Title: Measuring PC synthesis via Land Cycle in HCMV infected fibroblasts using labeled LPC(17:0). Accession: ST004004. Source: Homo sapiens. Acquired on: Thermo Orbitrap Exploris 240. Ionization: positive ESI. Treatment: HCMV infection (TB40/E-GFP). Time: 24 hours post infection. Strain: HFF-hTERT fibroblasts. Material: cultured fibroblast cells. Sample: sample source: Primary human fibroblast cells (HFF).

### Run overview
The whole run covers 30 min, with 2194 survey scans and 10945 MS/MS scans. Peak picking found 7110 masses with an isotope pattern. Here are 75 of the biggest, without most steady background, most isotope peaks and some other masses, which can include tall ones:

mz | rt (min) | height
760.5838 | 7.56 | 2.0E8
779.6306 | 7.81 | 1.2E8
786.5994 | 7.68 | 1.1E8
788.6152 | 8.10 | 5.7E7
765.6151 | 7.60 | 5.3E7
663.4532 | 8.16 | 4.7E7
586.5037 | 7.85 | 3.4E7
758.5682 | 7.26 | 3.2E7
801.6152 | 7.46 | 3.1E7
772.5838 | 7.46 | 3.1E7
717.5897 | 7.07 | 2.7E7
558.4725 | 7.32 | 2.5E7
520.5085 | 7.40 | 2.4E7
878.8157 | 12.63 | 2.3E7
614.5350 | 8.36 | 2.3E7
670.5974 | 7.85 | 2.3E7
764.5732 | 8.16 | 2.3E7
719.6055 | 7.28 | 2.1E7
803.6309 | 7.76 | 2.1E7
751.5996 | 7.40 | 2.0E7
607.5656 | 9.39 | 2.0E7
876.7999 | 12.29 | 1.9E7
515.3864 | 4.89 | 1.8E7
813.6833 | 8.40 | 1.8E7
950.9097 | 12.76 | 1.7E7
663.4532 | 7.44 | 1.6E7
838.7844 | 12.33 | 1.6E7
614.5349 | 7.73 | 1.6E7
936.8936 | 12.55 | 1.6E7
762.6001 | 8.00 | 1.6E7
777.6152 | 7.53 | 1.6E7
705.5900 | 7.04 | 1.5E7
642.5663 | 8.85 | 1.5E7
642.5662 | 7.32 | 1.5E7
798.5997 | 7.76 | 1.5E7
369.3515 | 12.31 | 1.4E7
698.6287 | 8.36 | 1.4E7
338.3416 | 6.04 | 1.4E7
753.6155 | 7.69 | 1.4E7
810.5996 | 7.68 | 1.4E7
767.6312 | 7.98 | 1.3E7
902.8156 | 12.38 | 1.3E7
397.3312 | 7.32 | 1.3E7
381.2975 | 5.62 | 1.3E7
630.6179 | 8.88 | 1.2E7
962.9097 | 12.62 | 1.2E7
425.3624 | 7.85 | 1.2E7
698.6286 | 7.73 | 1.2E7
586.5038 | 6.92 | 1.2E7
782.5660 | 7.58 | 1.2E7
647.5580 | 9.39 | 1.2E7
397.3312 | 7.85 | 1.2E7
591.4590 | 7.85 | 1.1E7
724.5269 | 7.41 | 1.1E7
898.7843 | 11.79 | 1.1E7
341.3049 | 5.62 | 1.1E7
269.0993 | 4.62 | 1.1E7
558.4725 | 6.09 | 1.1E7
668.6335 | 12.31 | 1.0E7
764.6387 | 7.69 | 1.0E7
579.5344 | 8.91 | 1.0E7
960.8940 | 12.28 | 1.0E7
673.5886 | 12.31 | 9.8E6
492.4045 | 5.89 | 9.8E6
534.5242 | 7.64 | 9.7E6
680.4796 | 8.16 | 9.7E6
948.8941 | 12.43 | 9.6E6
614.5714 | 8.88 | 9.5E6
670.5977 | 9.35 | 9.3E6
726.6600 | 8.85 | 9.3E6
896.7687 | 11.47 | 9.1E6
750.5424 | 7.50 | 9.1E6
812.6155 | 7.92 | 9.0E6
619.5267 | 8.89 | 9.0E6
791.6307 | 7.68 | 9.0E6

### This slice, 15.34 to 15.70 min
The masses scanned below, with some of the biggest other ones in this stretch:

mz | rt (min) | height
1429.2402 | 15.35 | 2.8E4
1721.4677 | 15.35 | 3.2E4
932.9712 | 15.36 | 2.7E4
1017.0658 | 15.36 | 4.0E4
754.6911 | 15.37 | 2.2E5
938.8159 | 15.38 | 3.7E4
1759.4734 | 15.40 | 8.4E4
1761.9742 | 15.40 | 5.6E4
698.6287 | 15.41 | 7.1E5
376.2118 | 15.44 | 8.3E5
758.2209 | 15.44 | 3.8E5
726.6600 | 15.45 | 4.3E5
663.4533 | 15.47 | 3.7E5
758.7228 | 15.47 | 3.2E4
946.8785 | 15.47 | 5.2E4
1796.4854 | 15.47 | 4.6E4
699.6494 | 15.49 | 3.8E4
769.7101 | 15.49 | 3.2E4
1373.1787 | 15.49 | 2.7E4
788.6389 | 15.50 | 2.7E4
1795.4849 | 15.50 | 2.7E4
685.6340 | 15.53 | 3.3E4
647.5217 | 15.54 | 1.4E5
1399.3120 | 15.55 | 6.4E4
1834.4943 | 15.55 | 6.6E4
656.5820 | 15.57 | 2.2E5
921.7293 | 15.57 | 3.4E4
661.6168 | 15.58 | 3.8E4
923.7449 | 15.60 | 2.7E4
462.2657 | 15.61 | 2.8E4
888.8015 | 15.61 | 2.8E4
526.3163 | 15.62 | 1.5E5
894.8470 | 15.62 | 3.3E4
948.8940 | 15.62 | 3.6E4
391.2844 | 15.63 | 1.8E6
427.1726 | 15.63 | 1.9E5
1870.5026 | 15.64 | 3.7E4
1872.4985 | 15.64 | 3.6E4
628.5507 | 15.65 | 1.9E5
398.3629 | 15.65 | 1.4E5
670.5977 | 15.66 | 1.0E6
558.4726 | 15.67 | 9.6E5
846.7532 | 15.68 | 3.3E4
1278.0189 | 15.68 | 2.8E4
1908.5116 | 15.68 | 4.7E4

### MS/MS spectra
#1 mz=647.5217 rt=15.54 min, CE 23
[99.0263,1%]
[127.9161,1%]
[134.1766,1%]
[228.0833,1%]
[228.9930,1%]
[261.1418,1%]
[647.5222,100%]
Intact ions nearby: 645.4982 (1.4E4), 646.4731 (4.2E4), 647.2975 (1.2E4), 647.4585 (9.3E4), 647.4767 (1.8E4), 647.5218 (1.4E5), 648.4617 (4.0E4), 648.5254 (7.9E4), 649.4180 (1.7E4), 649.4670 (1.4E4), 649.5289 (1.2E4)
Composition C38H72NaO6+; not identified further. Another ion of the same compound would help confirm this.

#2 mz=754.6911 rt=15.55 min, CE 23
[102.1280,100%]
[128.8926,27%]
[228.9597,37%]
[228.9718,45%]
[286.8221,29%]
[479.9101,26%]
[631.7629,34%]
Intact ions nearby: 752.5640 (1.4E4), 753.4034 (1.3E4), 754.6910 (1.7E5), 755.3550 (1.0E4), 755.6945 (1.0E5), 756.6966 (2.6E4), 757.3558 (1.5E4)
Ion formula probably C46H92NO6+. Much of the strong signal is not assigned to this ion.

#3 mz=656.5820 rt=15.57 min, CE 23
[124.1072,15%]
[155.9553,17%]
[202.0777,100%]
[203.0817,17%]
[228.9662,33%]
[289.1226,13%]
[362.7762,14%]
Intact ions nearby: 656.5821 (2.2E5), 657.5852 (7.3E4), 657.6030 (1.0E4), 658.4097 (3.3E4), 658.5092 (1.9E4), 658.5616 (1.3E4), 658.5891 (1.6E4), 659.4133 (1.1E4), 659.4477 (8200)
Ion formula probably C39H78NO6+.

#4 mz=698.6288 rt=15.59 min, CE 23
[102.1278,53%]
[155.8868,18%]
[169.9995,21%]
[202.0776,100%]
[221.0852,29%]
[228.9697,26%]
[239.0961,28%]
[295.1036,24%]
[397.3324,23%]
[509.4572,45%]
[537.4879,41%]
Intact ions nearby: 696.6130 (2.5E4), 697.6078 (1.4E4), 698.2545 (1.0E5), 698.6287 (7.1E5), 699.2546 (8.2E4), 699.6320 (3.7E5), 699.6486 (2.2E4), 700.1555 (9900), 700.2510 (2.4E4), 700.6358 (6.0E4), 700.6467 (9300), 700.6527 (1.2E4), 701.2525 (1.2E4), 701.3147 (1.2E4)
Composition C42H84NO6+; not identified further.

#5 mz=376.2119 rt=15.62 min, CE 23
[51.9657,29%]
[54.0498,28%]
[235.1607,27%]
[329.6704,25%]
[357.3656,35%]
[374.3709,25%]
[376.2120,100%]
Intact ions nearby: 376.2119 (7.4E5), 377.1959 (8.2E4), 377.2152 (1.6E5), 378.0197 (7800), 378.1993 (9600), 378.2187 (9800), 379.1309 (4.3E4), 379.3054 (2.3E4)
Ion formula probably C21H30NO5+. This scan alone may not settle the call. Much of the strong signal is not assigned to this ion.

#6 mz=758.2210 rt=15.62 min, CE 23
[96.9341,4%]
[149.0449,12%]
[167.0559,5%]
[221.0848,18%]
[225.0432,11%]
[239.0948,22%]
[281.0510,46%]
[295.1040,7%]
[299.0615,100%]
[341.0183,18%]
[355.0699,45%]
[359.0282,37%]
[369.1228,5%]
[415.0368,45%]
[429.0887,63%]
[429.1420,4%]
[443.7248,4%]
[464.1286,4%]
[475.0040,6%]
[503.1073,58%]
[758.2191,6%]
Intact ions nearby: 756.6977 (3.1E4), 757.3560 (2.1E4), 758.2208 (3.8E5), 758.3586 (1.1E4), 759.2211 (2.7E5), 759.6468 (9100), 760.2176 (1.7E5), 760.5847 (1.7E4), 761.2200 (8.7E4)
No confident formula. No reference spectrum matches.

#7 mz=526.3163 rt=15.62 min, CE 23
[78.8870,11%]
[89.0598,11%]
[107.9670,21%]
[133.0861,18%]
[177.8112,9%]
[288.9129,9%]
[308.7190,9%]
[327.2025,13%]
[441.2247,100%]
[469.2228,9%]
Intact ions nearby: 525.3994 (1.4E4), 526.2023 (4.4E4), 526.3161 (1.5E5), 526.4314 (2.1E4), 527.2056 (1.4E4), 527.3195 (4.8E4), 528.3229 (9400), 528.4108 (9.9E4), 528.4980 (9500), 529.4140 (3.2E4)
No confident formula. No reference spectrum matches.

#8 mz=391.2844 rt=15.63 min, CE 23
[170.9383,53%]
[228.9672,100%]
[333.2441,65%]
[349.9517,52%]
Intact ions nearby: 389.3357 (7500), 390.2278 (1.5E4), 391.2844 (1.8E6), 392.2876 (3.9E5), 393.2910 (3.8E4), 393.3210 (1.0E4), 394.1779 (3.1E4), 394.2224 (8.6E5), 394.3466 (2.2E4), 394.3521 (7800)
Ion formula probably C24H39O4+. Much of the strong signal is not assigned to this ion.

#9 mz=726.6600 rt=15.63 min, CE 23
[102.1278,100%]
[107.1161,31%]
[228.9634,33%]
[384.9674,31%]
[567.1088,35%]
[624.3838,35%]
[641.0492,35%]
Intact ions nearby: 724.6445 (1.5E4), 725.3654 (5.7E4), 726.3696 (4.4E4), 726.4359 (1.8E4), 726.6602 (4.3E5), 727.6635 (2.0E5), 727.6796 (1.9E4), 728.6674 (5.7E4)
Ion formula probably C44H88NO6+.

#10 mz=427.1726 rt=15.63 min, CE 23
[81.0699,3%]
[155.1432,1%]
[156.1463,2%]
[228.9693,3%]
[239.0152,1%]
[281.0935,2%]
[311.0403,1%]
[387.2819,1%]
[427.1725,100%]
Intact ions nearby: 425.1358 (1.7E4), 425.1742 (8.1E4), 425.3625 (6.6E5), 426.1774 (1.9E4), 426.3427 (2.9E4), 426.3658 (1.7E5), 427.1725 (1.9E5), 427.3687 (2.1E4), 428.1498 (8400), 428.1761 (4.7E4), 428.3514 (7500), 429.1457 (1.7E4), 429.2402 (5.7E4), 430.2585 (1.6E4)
Ion formula probably C22H28NaO7+. This scan alone may not settle the call.

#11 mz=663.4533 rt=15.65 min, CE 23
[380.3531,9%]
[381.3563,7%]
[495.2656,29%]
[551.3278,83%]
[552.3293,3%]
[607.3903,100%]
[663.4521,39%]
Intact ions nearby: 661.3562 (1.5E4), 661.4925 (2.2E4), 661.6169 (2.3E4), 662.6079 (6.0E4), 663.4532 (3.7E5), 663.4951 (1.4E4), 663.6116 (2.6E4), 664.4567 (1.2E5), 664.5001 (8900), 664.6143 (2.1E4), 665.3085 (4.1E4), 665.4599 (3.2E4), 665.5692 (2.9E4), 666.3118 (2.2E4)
[M+H]+ of C42H63O4P, probably Tris(2,4-di-tert-butylphenyl)phosphate, CC(C)(C)c1ccc(OP(=O)(Oc2ccc(C(C)(C)C)cc2C(C)(C)C)Oc2ccc(C(C)(C)C)cc2C(C)(C)C)c(C(C)(C)C)c1. Confidence 0.78. Likely class: Organic phosphoric acids and derivatives.
Peak formulas, by exact mass:
- 495.2656 C30H40O4P+ loss of C12H24
- 551.3278 C34H48O4P+ loss of C8H16
- 607.3903 C38H56O4P+ loss of C4H8
- 663.4521 C42H64O4P+ (precursor)
Candidates for C42H63O4P [M+H]+, with the chance of each:
- Tris(2,4-di-tert-butylphenyl)phosphate, CC(C)(C)c1ccc(OP(=O)(Oc2ccc(C(C)(C)C)cc2C(C)(C)C)Oc2ccc(C(C)(C)C)cc2C(C)(C)C)c(C(C)(C)C)c1 (78%)
- not listed (22%)

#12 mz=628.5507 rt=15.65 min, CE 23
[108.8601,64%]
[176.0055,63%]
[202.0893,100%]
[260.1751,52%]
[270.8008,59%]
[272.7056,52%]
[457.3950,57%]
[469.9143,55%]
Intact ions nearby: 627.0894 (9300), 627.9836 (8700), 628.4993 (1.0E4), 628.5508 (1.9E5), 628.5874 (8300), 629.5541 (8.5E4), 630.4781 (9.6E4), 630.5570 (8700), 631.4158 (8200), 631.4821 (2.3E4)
Ion formula probably C37H74NO6+. This scan alone may not settle the call. Much of the strong signal is not assigned to this ion.

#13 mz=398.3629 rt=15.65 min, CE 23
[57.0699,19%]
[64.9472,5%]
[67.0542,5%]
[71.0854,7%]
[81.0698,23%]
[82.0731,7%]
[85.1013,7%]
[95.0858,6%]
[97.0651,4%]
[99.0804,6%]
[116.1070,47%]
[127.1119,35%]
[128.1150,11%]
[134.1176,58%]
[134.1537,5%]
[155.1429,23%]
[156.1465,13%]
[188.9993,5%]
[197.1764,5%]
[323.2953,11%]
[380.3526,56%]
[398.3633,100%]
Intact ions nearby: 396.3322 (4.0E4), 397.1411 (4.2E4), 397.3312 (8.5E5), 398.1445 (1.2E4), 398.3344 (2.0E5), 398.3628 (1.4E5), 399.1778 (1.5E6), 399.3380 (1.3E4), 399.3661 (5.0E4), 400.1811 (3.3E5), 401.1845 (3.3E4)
A weak lead: FA 18:1 amide of diisopropanolamine, C24H47NO3, [M+H]+. Confidence 0.56. The spectrum may be mixed.
Peak formulas, by exact mass:
- 57.0699 C4H9+
- 67.0542 C5H7+
- 71.0854 C5H11+
- 81.0698 C6H9+
- 85.1013 C6H13+
- 95.0858 C7H11+
- 97.0651 C6H9O+
- 99.0804 C6H11O+
- 116.1070 C6H14NO+
- 127.1119 C8H15O+
- 134.1176 C6H16NO2+
- 155.1429 C10H19O+
- 323.2953 C21H39O2+ loss of C3H9NO
- 380.3526 C24H46NO2+ loss of H2O
- 398.3633 C24H48NO3+ (precursor)

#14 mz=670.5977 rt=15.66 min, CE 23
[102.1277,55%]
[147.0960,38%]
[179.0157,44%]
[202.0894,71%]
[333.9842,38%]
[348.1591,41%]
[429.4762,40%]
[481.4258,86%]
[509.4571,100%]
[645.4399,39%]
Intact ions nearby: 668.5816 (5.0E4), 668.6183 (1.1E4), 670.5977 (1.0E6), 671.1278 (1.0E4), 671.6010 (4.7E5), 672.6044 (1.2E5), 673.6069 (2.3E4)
Ion formula probably C40H80NO6+.

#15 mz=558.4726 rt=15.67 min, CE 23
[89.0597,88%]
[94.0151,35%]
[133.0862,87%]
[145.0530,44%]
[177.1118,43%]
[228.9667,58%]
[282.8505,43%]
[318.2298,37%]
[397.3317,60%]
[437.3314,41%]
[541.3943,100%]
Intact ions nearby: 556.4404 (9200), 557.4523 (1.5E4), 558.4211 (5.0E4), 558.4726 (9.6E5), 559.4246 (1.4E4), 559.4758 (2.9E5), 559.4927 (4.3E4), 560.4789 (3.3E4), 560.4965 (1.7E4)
Ion formula probably C32H64NO6+. This scan alone may not settle the call. Confidence 0.87.
Peak formulas, by exact mass:
- 397.3317 C24H45O4+ loss of C8H19NO2

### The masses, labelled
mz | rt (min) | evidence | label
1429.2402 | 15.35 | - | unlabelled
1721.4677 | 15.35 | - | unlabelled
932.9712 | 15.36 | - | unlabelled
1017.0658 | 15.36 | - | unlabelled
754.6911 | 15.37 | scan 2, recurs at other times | tentatively C46H92NO6+ (the spectrum may be mixed) (perhaps background, or a peak's tail)
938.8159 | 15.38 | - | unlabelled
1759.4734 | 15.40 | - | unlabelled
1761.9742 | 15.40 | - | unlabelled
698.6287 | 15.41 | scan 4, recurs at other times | probably C42H84NO6+ (perhaps background, or a peak's tail)
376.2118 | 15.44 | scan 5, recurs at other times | tentatively C21H30NO5+ (the spectrum may be mixed) (perhaps background, or a peak's tail)
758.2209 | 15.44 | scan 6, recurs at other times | unlabelled (perhaps background, or a peak's tail)
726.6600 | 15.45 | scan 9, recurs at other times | tentatively C44H88NO6+ (perhaps background, or a peak's tail)
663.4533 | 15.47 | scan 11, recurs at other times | likely Tris(2,4-di-tert-butylphenyl)phosphate, C42H63O4P [M+H]+, usually a lab contaminant (perhaps background, or a peak's tail)
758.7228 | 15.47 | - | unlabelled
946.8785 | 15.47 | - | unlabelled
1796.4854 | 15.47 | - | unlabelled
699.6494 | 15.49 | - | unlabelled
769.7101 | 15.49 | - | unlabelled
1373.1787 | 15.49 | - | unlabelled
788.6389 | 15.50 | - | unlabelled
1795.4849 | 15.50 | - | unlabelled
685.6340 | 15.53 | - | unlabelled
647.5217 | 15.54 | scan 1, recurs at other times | probably C38H72NaO6+ (perhaps background, or a peak's tail)
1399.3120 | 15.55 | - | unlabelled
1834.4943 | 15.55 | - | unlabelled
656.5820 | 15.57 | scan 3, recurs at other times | tentatively C39H78NO6+ (perhaps background, or a peak's tail)
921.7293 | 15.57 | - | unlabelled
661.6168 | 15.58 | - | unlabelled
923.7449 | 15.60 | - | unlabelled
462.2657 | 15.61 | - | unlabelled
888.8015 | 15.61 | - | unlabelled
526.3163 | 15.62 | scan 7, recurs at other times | unlabelled (perhaps background, or a peak's tail)
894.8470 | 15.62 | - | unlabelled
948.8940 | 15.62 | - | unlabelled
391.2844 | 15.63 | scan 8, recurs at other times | tentatively C24H39O4+ (the spectrum may be mixed) (perhaps background, or a peak's tail)
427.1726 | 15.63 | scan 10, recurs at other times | tentatively C22H28NaO7+ (perhaps background, or a peak's tail)
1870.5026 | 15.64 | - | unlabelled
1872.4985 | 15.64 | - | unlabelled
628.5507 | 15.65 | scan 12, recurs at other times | tentatively C37H74NO6+ (the spectrum may be mixed) (perhaps background, or a peak's tail)
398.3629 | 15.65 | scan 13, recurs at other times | tentatively FA 18:1 amide of diisopropanolamine, C24H47NO3 [M+H]+ (the spectrum may be mixed), usually a lab contaminant (perhaps background, or a peak's tail)
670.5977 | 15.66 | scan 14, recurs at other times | tentatively C40H80NO6+ (perhaps background, or a peak's tail)
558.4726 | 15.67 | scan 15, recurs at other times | tentatively C32H64NO6+ (perhaps background, or a peak's tail)
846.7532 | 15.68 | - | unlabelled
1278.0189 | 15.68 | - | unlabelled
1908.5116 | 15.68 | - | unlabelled